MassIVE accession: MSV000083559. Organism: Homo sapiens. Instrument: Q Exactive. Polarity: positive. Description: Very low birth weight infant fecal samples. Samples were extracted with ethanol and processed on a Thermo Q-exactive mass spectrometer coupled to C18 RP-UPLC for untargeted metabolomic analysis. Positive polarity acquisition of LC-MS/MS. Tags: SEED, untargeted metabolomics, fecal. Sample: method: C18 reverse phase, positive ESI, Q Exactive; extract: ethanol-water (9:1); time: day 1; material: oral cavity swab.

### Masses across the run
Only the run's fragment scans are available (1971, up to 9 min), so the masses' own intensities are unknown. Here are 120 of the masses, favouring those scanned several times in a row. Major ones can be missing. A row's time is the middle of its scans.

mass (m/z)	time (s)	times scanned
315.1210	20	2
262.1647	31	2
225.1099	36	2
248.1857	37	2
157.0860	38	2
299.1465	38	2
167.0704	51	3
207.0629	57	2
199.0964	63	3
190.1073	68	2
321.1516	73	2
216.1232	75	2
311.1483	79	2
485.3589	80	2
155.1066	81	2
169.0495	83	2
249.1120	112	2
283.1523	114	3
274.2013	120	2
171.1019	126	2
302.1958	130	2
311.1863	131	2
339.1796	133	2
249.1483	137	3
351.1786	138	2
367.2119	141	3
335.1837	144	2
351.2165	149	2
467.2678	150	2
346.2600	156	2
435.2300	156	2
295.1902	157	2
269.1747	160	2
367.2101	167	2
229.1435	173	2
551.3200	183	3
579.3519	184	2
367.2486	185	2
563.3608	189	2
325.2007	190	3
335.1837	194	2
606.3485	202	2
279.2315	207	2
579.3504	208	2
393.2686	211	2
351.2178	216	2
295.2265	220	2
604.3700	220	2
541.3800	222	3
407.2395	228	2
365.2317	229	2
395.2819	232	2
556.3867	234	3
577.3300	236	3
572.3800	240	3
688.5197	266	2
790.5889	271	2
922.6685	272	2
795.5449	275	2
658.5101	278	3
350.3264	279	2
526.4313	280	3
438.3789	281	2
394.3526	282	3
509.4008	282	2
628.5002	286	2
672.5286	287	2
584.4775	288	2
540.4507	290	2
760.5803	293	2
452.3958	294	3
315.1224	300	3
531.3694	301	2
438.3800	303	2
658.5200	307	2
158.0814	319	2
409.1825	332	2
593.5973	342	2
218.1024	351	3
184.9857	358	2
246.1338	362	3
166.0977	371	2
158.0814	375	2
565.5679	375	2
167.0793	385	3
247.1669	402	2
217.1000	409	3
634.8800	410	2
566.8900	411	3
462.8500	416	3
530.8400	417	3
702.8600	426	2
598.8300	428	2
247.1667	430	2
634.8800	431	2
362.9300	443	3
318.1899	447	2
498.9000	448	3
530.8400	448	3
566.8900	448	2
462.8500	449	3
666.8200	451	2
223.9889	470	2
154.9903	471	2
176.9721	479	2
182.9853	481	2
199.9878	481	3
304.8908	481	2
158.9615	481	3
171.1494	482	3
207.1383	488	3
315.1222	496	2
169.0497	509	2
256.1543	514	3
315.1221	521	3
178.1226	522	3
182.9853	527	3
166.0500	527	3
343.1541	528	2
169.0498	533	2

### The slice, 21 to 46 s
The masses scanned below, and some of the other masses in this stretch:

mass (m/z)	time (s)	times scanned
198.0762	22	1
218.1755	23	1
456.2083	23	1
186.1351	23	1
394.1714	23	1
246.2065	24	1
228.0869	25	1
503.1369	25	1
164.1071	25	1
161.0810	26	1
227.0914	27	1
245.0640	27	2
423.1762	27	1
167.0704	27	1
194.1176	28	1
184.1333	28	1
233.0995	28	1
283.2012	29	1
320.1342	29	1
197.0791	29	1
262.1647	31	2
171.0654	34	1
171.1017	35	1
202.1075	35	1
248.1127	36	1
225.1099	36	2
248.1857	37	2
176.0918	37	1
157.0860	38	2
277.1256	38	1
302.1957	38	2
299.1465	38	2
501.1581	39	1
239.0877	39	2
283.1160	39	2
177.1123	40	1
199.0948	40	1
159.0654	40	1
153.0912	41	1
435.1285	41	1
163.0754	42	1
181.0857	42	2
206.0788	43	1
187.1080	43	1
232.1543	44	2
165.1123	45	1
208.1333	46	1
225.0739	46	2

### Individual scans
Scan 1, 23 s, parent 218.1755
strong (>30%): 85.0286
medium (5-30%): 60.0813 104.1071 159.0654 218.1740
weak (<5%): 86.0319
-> The ion is C11H24NO3+. Estimated probability 0.94.
Assigned peaks: 218.1740 precursor | 104.1071 C5H14NO+ (loss of C6H10O2) | 85.0286 C4H5O2+ | 60.0813 C3H10N+ (loss of C8H14O3)
Structure candidates, most likely first: 13% 3-butoxy-4-(trimethylazaniumyl)butanoate, CCCCOC(CC(=O)[O-])C[N+](C)(C)C as [M+H]+ | 5% (4-butoxy-2-hydroxy-4-oxobutyl)-trimethylazanium, CCCCOC(=O)CC(O)C[N+](C)(C)C as [M]+ | 82% none of these

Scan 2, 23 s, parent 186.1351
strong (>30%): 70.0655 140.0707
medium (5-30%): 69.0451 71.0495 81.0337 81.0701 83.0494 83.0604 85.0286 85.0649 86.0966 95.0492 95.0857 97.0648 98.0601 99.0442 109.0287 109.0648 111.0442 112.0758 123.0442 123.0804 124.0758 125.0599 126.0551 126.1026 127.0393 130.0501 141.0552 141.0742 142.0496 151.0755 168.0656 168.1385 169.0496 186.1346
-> By mass alone: 83.0604 C4H7N2+, 69.0451 C3H5N2+. Formula: undetermined. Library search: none.

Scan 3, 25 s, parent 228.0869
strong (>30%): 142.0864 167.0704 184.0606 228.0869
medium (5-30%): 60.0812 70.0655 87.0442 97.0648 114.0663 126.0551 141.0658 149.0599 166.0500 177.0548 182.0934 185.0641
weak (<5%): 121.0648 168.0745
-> C10H14NO5+; most likely C10H13NO5 as [M+H]+. No structure assigned. Estimated probability 0.81.
Assigned peaks: 228.0869 precursor | 184.0606 C8H10NO4+ (loss of C2H4O) | 167.0704 C9H11O3+ (loss of CH3NO2) | 166.0500 C8H8NO3+ (loss of C2H6O2) | 149.0599 C9H9O2+ (loss of CH5NO3) | 142.0864 C7H12NO2+ (loss of C3H2O3) | 126.0551 C6H8NO2+ (loss of C4H6O3) | 121.0648 C8H9O+ (loss of C2H5NO4) | 97.0648 C6H9O+ (loss of C4H5NO4) | 87.0442 C4H7O2+ (loss of C6H7NO3) | 70.0655 C4H8N+ (loss of C6H6O5) | 60.0812 C3H10N+ (loss of C7H4O5)

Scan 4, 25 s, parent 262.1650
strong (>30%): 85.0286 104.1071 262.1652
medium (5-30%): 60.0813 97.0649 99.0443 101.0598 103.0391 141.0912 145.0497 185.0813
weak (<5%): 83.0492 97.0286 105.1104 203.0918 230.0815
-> acylcarnitine; CAR 5:0;O; C12H23NO5; [M+H]+.
Assigned peaks: 262.1652 precursor | 203.0918 C9H15O5+ (loss of C3H9N) | 185.0813 C9H13O4+ | 145.0497 C6H9O4+ (loss of C6H15NO) | 141.0912 C8H13O2+ (loss of C4H11NO3) | 104.1071 C5H14NO+ (loss of C7H10O4) | 103.0391 C4H7O3+ (loss of C8H17NO2) | 101.0598 C5H9O2+ (loss of C7H15NO3) | 99.0443 C5H7O2+ (loss of C7H17NO3) | 97.0649 C6H9O+ (loss of C6H15NO4) | 97.0286 C5H5O2+ | 85.0286 C4H5O2+ (loss of C8H19NO3) | 83.0492 C5H7O+ (loss of C7H17NO4) | 60.0813 C3H10N+

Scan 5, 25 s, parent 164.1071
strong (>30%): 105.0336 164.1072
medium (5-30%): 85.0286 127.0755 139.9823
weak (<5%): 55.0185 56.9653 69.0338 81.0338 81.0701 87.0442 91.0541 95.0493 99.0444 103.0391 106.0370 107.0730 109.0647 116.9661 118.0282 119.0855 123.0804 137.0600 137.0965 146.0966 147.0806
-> The ion is C10H14NO+. Estimated probability 1.00.
Assigned peaks: 164.1072 precursor | 147.0806 C10H11O+ (loss of NH3) | 146.0966 C10H12N+ (loss of H2O) | 137.0965 C9H13O+ (loss of HCN) | 119.0855 C9H11+ (loss of CH3NO) | 109.0647 C7H9O+ (loss of C3H5N) | 105.0336 C7H5O+ (loss of C3H9N) | 95.0493 C6H7O+ (loss of C4H7N) | 91.0541 C7H7+ (loss of C3H7NO) | 81.0701 C6H9+ (loss of C4H5NO) | 81.0338 C5H5O+ (loss of C5H9N) | 69.0338 C4H5O+ (loss of C6H9N) | 55.0185 C3H3O+ (loss of C7H11N)

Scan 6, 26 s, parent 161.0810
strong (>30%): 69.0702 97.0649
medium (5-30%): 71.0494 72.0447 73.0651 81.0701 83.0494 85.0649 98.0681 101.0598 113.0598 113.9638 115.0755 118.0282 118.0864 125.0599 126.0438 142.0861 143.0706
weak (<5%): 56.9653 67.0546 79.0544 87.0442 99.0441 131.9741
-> C7H13O4+; most likely C7H12O4 as [M+H]+. No structure assigned. Estimated probability 0.95.
Assigned peaks: 143.0706 C7H11O3+ (loss of H2O) | 125.0599 C7H9O2+ (loss of 2 H2O) | 115.0755 C6H11O2+ (loss of CH2O2) | 113.0598 C6H9O2+ (loss of CH4O2) | 101.0598 C5H9O2+ (loss of C2H4O2) | 99.0441 C5H7O2+ (loss of C2H6O2) | 97.0649 C6H9O+ (loss of CH2O2 + H2O) | 87.0442 C4H7O2+ (loss of C3H6O2) | 85.0649 C5H9O+ (loss of C2H4O3) | 83.0494 C5H7O+ (loss of C2H6O3) | 81.0701 C6H9+ (loss of CH4O4) | 79.0544 C6H7+ | 73.0651 C4H9O+ (loss of C3H4O3) | 71.0494 C4H7O+ (loss of C3H6O3) | 69.0702 C5H9+ (loss of C2H4O4) | 67.0546 C5H7+ (loss of C2H6O4)

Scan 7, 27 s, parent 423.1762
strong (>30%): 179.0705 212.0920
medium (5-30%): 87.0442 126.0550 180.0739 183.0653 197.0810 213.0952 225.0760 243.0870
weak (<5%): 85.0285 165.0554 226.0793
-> Ion formula probably C20H27N2O8+. Estimated probability 0.79.
Assigned peaks: 243.0870 C11H15O6+ (loss of C9H12N2O2) | 225.0760 C11H13O5+ (loss of C9H14N2O3) | 212.0920 C10H14NO4+ | 197.0810 C10H13O4+ | 183.0653 C9H11O4+ | 179.0705 C10H11O3+ | 165.0554 C9H9O3+ | 126.0550 C6H8NO2+ | 87.0442 C4H7O2+ | 85.0285 C4H5O2+

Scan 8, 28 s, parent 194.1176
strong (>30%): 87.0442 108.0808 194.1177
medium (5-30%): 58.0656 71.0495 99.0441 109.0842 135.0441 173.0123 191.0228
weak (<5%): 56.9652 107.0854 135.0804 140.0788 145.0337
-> The ion is C11H16NO2+. Estimated probability 0.99.
Assigned peaks: 194.1177 precursor | 135.0441 C8H7O2+ (loss of C3H9N) | 108.0808 C7H10N+ (loss of C4H6O2) | 107.0854 C8H11+ (loss of C3H5NO2) | 99.0441 C5H7O2+ (loss of C6H9N) | 87.0442 C4H7O2+ (loss of C7H9N) | 71.0495 C4H7O+ (loss of C7H9NO) | 58.0656 C3H8N+ (loss of C8H8O2)

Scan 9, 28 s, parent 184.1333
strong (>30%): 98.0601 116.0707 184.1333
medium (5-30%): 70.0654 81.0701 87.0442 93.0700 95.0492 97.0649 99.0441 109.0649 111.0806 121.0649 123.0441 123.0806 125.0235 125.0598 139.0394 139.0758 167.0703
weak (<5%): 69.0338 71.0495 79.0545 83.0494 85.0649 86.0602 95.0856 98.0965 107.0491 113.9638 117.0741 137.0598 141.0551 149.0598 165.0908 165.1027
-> C10H18NO2+; most likely C10H17NO2 as [M+H]+. No structure assigned. Estimated probability 0.90.
Assigned peaks: 184.1333 precursor | 139.0758 C8H11O2+ (loss of C2H7N) | 125.0598 C7H9O2+ (loss of C3H9N) | 121.0649 C8H9O+ | 116.0707 C5H10NO2+ (loss of C5H8) | 111.0806 C7H11O+ (loss of C3H7NO) | 109.0649 C7H9O+ (loss of C3H9NO) | 107.0491 C7H7O+ | 99.0441 C5H7O2+ (loss of C5H11N) | 98.0965 C6H12N+ (loss of C4H6O2) | 98.0601 C5H8NO+ (loss of C5H10O) | 97.0649 C6H9O+ (loss of C4H9NO) | 95.0856 C7H11+ (loss of C3H7NO2) | 95.0492 C6H7O+ (loss of C4H11NO) | 93.0700 C7H9+ (loss of C3H9NO2) | 87.0442 C4H7O2+ (loss of C6H11N) | 86.0602 C4H8NO+ (loss of C6H10O) | 85.0649 C5H9O+ (loss of C5H9NO) | 83.0494 C5H7O+ (loss of C5H11NO) | 81.0701 C6H9+ (loss of C4H9NO2) | 79.0545 C6H7+ (loss of C4H11NO2) | 71.0495 C4H7O+ (loss of C6H11NO) | 70.0654 C4H8N+ (loss of C6H10O2) | 69.0338 C4H5O+ (loss of C6H13NO)

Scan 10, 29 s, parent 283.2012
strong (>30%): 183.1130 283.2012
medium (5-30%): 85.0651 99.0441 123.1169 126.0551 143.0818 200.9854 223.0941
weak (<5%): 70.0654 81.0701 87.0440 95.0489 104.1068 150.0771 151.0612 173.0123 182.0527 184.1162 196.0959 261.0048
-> C15H27N2O3+; most likely C15H26N2O3 as [M+H]+. No structure assigned. Estimated probability 0.87.
Assigned peaks: 283.2012 precursor | 196.0959 C10H14NO3+ (loss of C5H13N) | 183.1130 C9H15N2O2+ (loss of C6H12O) | 143.0818 C6H11N2O2+ (loss of C9H16O) | 126.0551 C6H8NO2+ (loss of C9H19NO) | 123.1169 C9H15+ (loss of C6H12N2O3) | 104.1068 C5H14NO+ (loss of C10H13NO2) | 99.0441 C5H7O2+ (loss of C10H20N2O) | 95.0489 C6H7O+ (loss of C9H20N2O2) | 87.0440 C4H7O2+ (loss of C11H20N2O) | 85.0651 C5H9O+ (loss of C10H18N2O2) | 81.0701 C6H9+ | 70.0654 C4H8N+
Structure candidates for C15H26N2O3 [M+H]+, most likely first: 14% CC1(C)CC(O)CC(C)(C)N1CCN1C(=O)CCC1=O (in silico) | 86% none of these

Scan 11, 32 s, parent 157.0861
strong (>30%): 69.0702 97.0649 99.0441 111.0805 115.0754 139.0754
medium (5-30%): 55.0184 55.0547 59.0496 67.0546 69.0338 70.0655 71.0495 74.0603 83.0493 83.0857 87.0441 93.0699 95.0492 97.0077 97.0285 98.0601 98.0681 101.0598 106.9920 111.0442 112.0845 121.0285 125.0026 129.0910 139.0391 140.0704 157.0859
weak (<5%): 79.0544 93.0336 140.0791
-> The ion is best explained as C8H13O3+.
Assigned peaks: 157.0859 precursor | 139.0754 C8H11O2+ (loss of H2O) | 129.0910 C7H13O2+ (loss of CO) | 115.0754 C6H11O2+ (loss of C2H2O) | 111.0805 C7H11O+ (loss of CH2O2) | 111.0442 C6H7O2+ (loss of C2H6O) | 101.0598 C5H9O2+ (loss of C3H4O) | 99.0441 C5H7O2+ (loss of C3H6O) | 97.0649 C6H9O+ (loss of C2H4O2) | 97.0285 C5H5O2+ (loss of C3H8O) | 95.0492 C6H7O+ (loss of C2H6O2) | 93.0699 C7H9+ (loss of CH2O2 + H2O) | 93.0336 C6H5O+ | 87.0441 C4H7O2+ (loss of C4H6O) | 83.0857 C6H11+ (loss of C2H2O3) | 83.0493 C5H7O+ (loss of C3H6O2) | 79.0544 C6H7+ (loss of C2H6O3) | 71.0495 C4H7O+ (loss of C4H6O2) | 69.0702 C5H9+ (loss of C3H4O3) | 69.0338 C4H5O+ (loss of C4H8O2) | 67.0546 C5H7+ (loss of C3H6O3) | 59.0496 C3H7O+ (loss of C5H6O2) | 55.0547 C4H7+ (loss of C4H6O3) | 55.0184 C3H3O+ (loss of C5H10O2)

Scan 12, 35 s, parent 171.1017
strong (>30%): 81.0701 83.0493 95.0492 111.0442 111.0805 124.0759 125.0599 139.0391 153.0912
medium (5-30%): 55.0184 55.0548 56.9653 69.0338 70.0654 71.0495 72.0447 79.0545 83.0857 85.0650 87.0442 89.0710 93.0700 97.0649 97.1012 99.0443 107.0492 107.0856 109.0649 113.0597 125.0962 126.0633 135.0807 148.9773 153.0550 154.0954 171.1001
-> Precursor ion composition C9H15O3+; no structure assigned.
Assigned peaks: 171.1001 precursor | 153.0912 C9H13O2+ (loss of H2O) | 125.0599 C7H9O2+ (loss of C2H6O) | 113.0597 C6H9O2+ (loss of C3H6O) | 111.0805 C7H11O+ (loss of C2H4O2) | 111.0442 C6H7O2+ (loss of C3H8O) | 109.0649 C7H9O+ (loss of C2H6O2) | 107.0856 C8H11+ (loss of CH2O2 + H2O) | 107.0492 C7H7O+ | 99.0443 C5H7O2+ (loss of C4H8O) | 97.1012 C7H13+ (loss of C2H2O3) | 97.0649 C6H9O+ (loss of C3H6O2) | 95.0492 C6H7O+ (loss of C3H8O2) | 93.0700 C7H9+ (loss of C2H6O3) | 87.0442 C4H7O2+ (loss of C5H8O) | 85.0650 C5H9O+ (loss of C4H6O2) | 83.0857 C6H11+ (loss of C3H4O3) | 83.0493 C5H7O+ (loss of C4H8O2) | 81.0701 C6H9+ (loss of C3H6O3) | 79.0545 C6H7+ (loss of C3H8O3) | 71.0495 C4H7O+ (loss of C5H8O2) | 69.0338 C4H5O+ (loss of C5H10O2) | 55.0548 C4H7+ (loss of C5H8O3) | 55.0184 C3H3O+ (loss of C6H12O2)

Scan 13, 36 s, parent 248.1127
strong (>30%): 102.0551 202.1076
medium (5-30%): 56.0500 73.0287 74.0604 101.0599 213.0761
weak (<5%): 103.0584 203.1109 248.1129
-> Ion formula probably C10H18NO6+. Estimated probability 0.69.
Assigned peaks: 248.1129 precursor | 213.0761 C10H13O5+ (loss of H2O + NH3) | 202.1076 C9H16NO4+ (loss of CH2O2) | 102.0551 C4H8NO2+ (loss of C6H10O4) | 101.0599 C5H9O2+ (loss of C5H9NO4) | 74.0604 C3H8NO+ (loss of C7H10O5) | 73.0287 C3H5O2+ (loss of C7H13NO4) | 56.0500 C3H6N+ (loss of C7H12O6)

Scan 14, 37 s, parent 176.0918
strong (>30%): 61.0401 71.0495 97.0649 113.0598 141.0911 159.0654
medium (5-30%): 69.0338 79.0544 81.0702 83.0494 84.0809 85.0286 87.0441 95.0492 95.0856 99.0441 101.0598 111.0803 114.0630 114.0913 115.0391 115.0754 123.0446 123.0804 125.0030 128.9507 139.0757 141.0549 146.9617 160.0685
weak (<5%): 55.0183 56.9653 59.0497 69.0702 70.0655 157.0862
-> The ion is C7H14NO4+. Estimated probability 1.00.
Assigned peaks: 159.0654 C7H11O4+ (loss of NH3) | 141.0549 C7H9O3+ (loss of H2O + NH3) | 123.0446 C7H7O2+ (loss of 2 H2O + NH3) | 115.0754 C6H11O2+ (loss of CH3NO2) | 115.0391 C5H7O3+ (loss of C2H7NO) | 113.0598 C6H9O2+ (loss of CH5NO2) | 101.0598 C5H9O2+ (loss of C2H5NO2) | 99.0441 C5H7O2+ (loss of C2H7NO2) | 97.0649 C6H9O+ (loss of CH5NO3) | 95.0492 C6H7O+ | 87.0441 C4H7O2+ (loss of C3H7NO2) | 85.0286 C4H5O2+ (loss of C3H9NO2) | 83.0494 C5H7O+ (loss of C2H7NO3) | 81.0702 C6H9+ (loss of CH5NO4) | 79.0544 C6H7+ | 71.0495 C4H7O+ (loss of C3H7NO3) | 69.0702 C5H9+ (loss of C2H5NO4) | 69.0338 C4H5O+ (loss of C3H9NO3) | 59.0497 C3H7O+ (loss of C4H7NO3) | 55.0183 C3H3O+ (loss of C4H11NO3)

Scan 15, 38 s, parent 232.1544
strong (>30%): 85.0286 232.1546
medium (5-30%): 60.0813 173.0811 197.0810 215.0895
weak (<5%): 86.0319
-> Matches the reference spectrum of CAR 4:0: C11H21NO4, ion [M+H]+.
Assigned peaks: 232.1546 precursor | 173.0811 C8H13O4+ (loss of C3H9N) | 85.0286 C4H5O2+ (loss of C7H17NO2) | 60.0813 C3H10N+ (loss of C8H12O4)

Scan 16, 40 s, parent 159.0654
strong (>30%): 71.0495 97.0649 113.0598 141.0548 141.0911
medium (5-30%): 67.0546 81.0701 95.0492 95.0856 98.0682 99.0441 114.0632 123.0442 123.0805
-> The ion is C7H11O4+. Estimated probability 1.00.
Assigned peaks: 141.0548 C7H9O3+ (loss of H2O) | 123.0442 C7H7O2+ (loss of 2 H2O) | 113.0598 C6H9O2+ (loss of CH2O2) | 99.0441 C5H7O2+ (loss of C2H4O2) | 97.0649 C6H9O+ (loss of CH2O3) | 95.0492 C6H7O+ (loss of CH2O2 + H2O) | 81.0701 C6H9+ (loss of CH2O4) | 71.0495 C4H7O+ (loss of C3H4O3) | 67.0546 C5H7+ (loss of C2H4O4)

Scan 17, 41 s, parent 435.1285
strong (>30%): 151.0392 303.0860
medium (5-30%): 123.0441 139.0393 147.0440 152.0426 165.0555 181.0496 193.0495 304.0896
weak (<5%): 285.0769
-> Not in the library, but it fragments like a known compound (OCC1OC(Oc2cc(O)c3c(c2)OC(c2ccc(O)c(O)c2)C(O)C3)C(O)C1O) offset by +12.0000 = +C. Ion C21H23O10+, neutral C21H22O10. Treat the relationship as a lead only.
Assigned peaks: 303.0860 C16H15O6+ (loss of C5H8O4) | 285.0769 C16H13O5+ (loss of C5H10O5) | 193.0495 C10H9O4+ | 181.0496 C9H9O4+ | 165.0555 C9H9O3+ | 151.0392 C8H7O3+ | 147.0440 C9H7O2+ | 139.0393 C7H7O3+ | 123.0441 C7H7O2+

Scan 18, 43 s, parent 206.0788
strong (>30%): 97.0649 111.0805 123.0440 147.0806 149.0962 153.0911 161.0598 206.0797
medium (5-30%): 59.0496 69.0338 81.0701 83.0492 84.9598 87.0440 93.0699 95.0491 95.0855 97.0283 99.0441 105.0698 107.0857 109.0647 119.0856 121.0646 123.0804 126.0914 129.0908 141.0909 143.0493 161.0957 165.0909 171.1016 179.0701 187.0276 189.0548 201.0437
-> The ion is C9H13NNaO3+. Another ion of the same compound would help confirm this. Estimated probability 0.98.
Assigned peaks: 206.0797 precursor | 153.0911 C9H13O2+ (loss of NNaO) | 141.0909 C8H13O2+ (loss of CNNaO) | 129.0908 C7H13O2+ (loss of C2NNaO) | 126.0914 C7H12NO+ (loss of C2HNaO2) | 123.0440 C7H7O2+ (loss of C2H6NNaO) | 121.0646 C8H9O+ (loss of CH4NNaO2) | 119.0856 C9H11+ (loss of H2NNaO3) | 111.0805 C7H11O+ (loss of C2H2NNaO2) | 109.0647 C7H9O+ (loss of C2H4NNaO2) | 107.0857 C8H11+ (loss of CH2NNaO3) | 105.0698 C8H9+ (loss of CH4NNaO3) | 99.0441 C5H7O2+ (loss of C4H6NNaO) | 97.0649 C6H9O+ (loss of C3H4NNaO2) | 97.0283 C5H5O2+ (loss of C4H8NNaO) | 95.0855 C7H11+ (loss of C2H2NNaO3) | 95.0491 C6H7O+ (loss of C3H6NNaO2) | 93.0699 C7H9+ (loss of C2H4NNaO3) | 87.0440 C4H7O2+ (loss of C5H6NNaO) | 83.0492 C5H7O+ (loss of C4H6NNaO2) | 81.0701 C6H9+ (loss of C3H4NNaO3) | 69.0338 C4H5O+ (loss of C5H8NNaO2) | 59.0496 C3H7O+ (loss of C6H6NNaO2)

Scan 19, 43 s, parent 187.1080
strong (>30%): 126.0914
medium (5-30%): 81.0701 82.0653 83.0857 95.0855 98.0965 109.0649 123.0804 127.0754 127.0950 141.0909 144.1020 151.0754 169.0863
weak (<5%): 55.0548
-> C8H15N2O3+; most likely C8H14N2O3 as [M+H]+. No structure assigned. Estimated probability 0.79.
Assigned peaks: 144.1020 C7H14NO2+ (loss of HNCO) | 127.0754 C7H11O2+ (loss of CH4N2O) | 126.0914 C7H12NO+ (loss of CH3NO2) | 109.0649 C7H9O+ (loss of CH6N2O2) | 98.0965 C6H12N+ (loss of C2H3NO3) | 95.0855 C7H11+ (loss of CH4N2O3) | 83.0857 C6H11+ (loss of C2H4N2O3) | 82.0653 C5H8N+ (loss of C3H7NO3) | 81.0701 C6H9+ (loss of C2H6N2O3) | 55.0548 C4H7+ (loss of C4H8N2O3)

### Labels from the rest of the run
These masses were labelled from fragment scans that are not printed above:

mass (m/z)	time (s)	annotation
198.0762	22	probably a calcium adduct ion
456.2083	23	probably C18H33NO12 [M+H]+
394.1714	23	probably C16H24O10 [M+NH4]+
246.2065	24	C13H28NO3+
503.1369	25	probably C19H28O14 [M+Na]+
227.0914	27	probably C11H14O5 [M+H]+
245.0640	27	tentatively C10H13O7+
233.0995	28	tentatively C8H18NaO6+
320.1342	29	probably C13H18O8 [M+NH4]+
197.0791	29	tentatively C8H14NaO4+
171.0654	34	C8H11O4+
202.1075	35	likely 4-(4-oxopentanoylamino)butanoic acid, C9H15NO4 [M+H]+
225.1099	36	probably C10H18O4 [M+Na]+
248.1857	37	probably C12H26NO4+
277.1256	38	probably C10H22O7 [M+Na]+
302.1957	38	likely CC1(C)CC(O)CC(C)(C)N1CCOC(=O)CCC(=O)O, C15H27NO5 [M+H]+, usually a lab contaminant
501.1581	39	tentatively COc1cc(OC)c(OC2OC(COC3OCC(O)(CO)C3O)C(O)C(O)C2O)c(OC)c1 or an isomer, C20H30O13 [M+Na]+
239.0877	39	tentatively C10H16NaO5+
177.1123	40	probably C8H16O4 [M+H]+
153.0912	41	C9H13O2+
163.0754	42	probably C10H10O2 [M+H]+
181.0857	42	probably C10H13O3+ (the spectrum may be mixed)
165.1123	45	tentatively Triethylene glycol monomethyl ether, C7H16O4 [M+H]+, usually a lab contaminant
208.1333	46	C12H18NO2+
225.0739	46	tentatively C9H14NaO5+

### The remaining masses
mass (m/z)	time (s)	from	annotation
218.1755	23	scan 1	C11H24NO3+
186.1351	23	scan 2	unlabelled
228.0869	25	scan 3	probably C10H13NO5 [M+H]+
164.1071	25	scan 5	C10H14NO+
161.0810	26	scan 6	probably C7H12O4 [M+H]+
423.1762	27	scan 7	tentatively C20H27N2O8+
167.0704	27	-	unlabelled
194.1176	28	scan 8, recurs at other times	C11H16NO2+ (perhaps background, or a peak's tail)
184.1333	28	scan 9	probably C10H17NO2 [M+H]+
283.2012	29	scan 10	probably C15H26N2O3 [M+H]+
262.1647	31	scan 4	CAR 5:0;O, C12H23NO5 [M+H]+
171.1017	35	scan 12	C9H15O3+
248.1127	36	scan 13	tentatively C10H18NO6+
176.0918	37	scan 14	C7H14NO4+
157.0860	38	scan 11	C8H13O3+
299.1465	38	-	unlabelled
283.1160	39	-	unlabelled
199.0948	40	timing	probably [M+Na]+ of the molecule that gives 177.1123 (C8H16O4)
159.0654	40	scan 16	C7H11O4+
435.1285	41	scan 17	C21H23O10+
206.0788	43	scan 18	probably C9H13NNaO3+
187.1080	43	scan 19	probably C8H14N2O3 [M+H]+
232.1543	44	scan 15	putatively CAR 4:0, C11H21NO4 [M+H]+

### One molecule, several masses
- At 40 s, 2 masses probably come from one molecule, C8H16O4: 177.1123 [M+H]+ and 199.0948 [M+Na]+.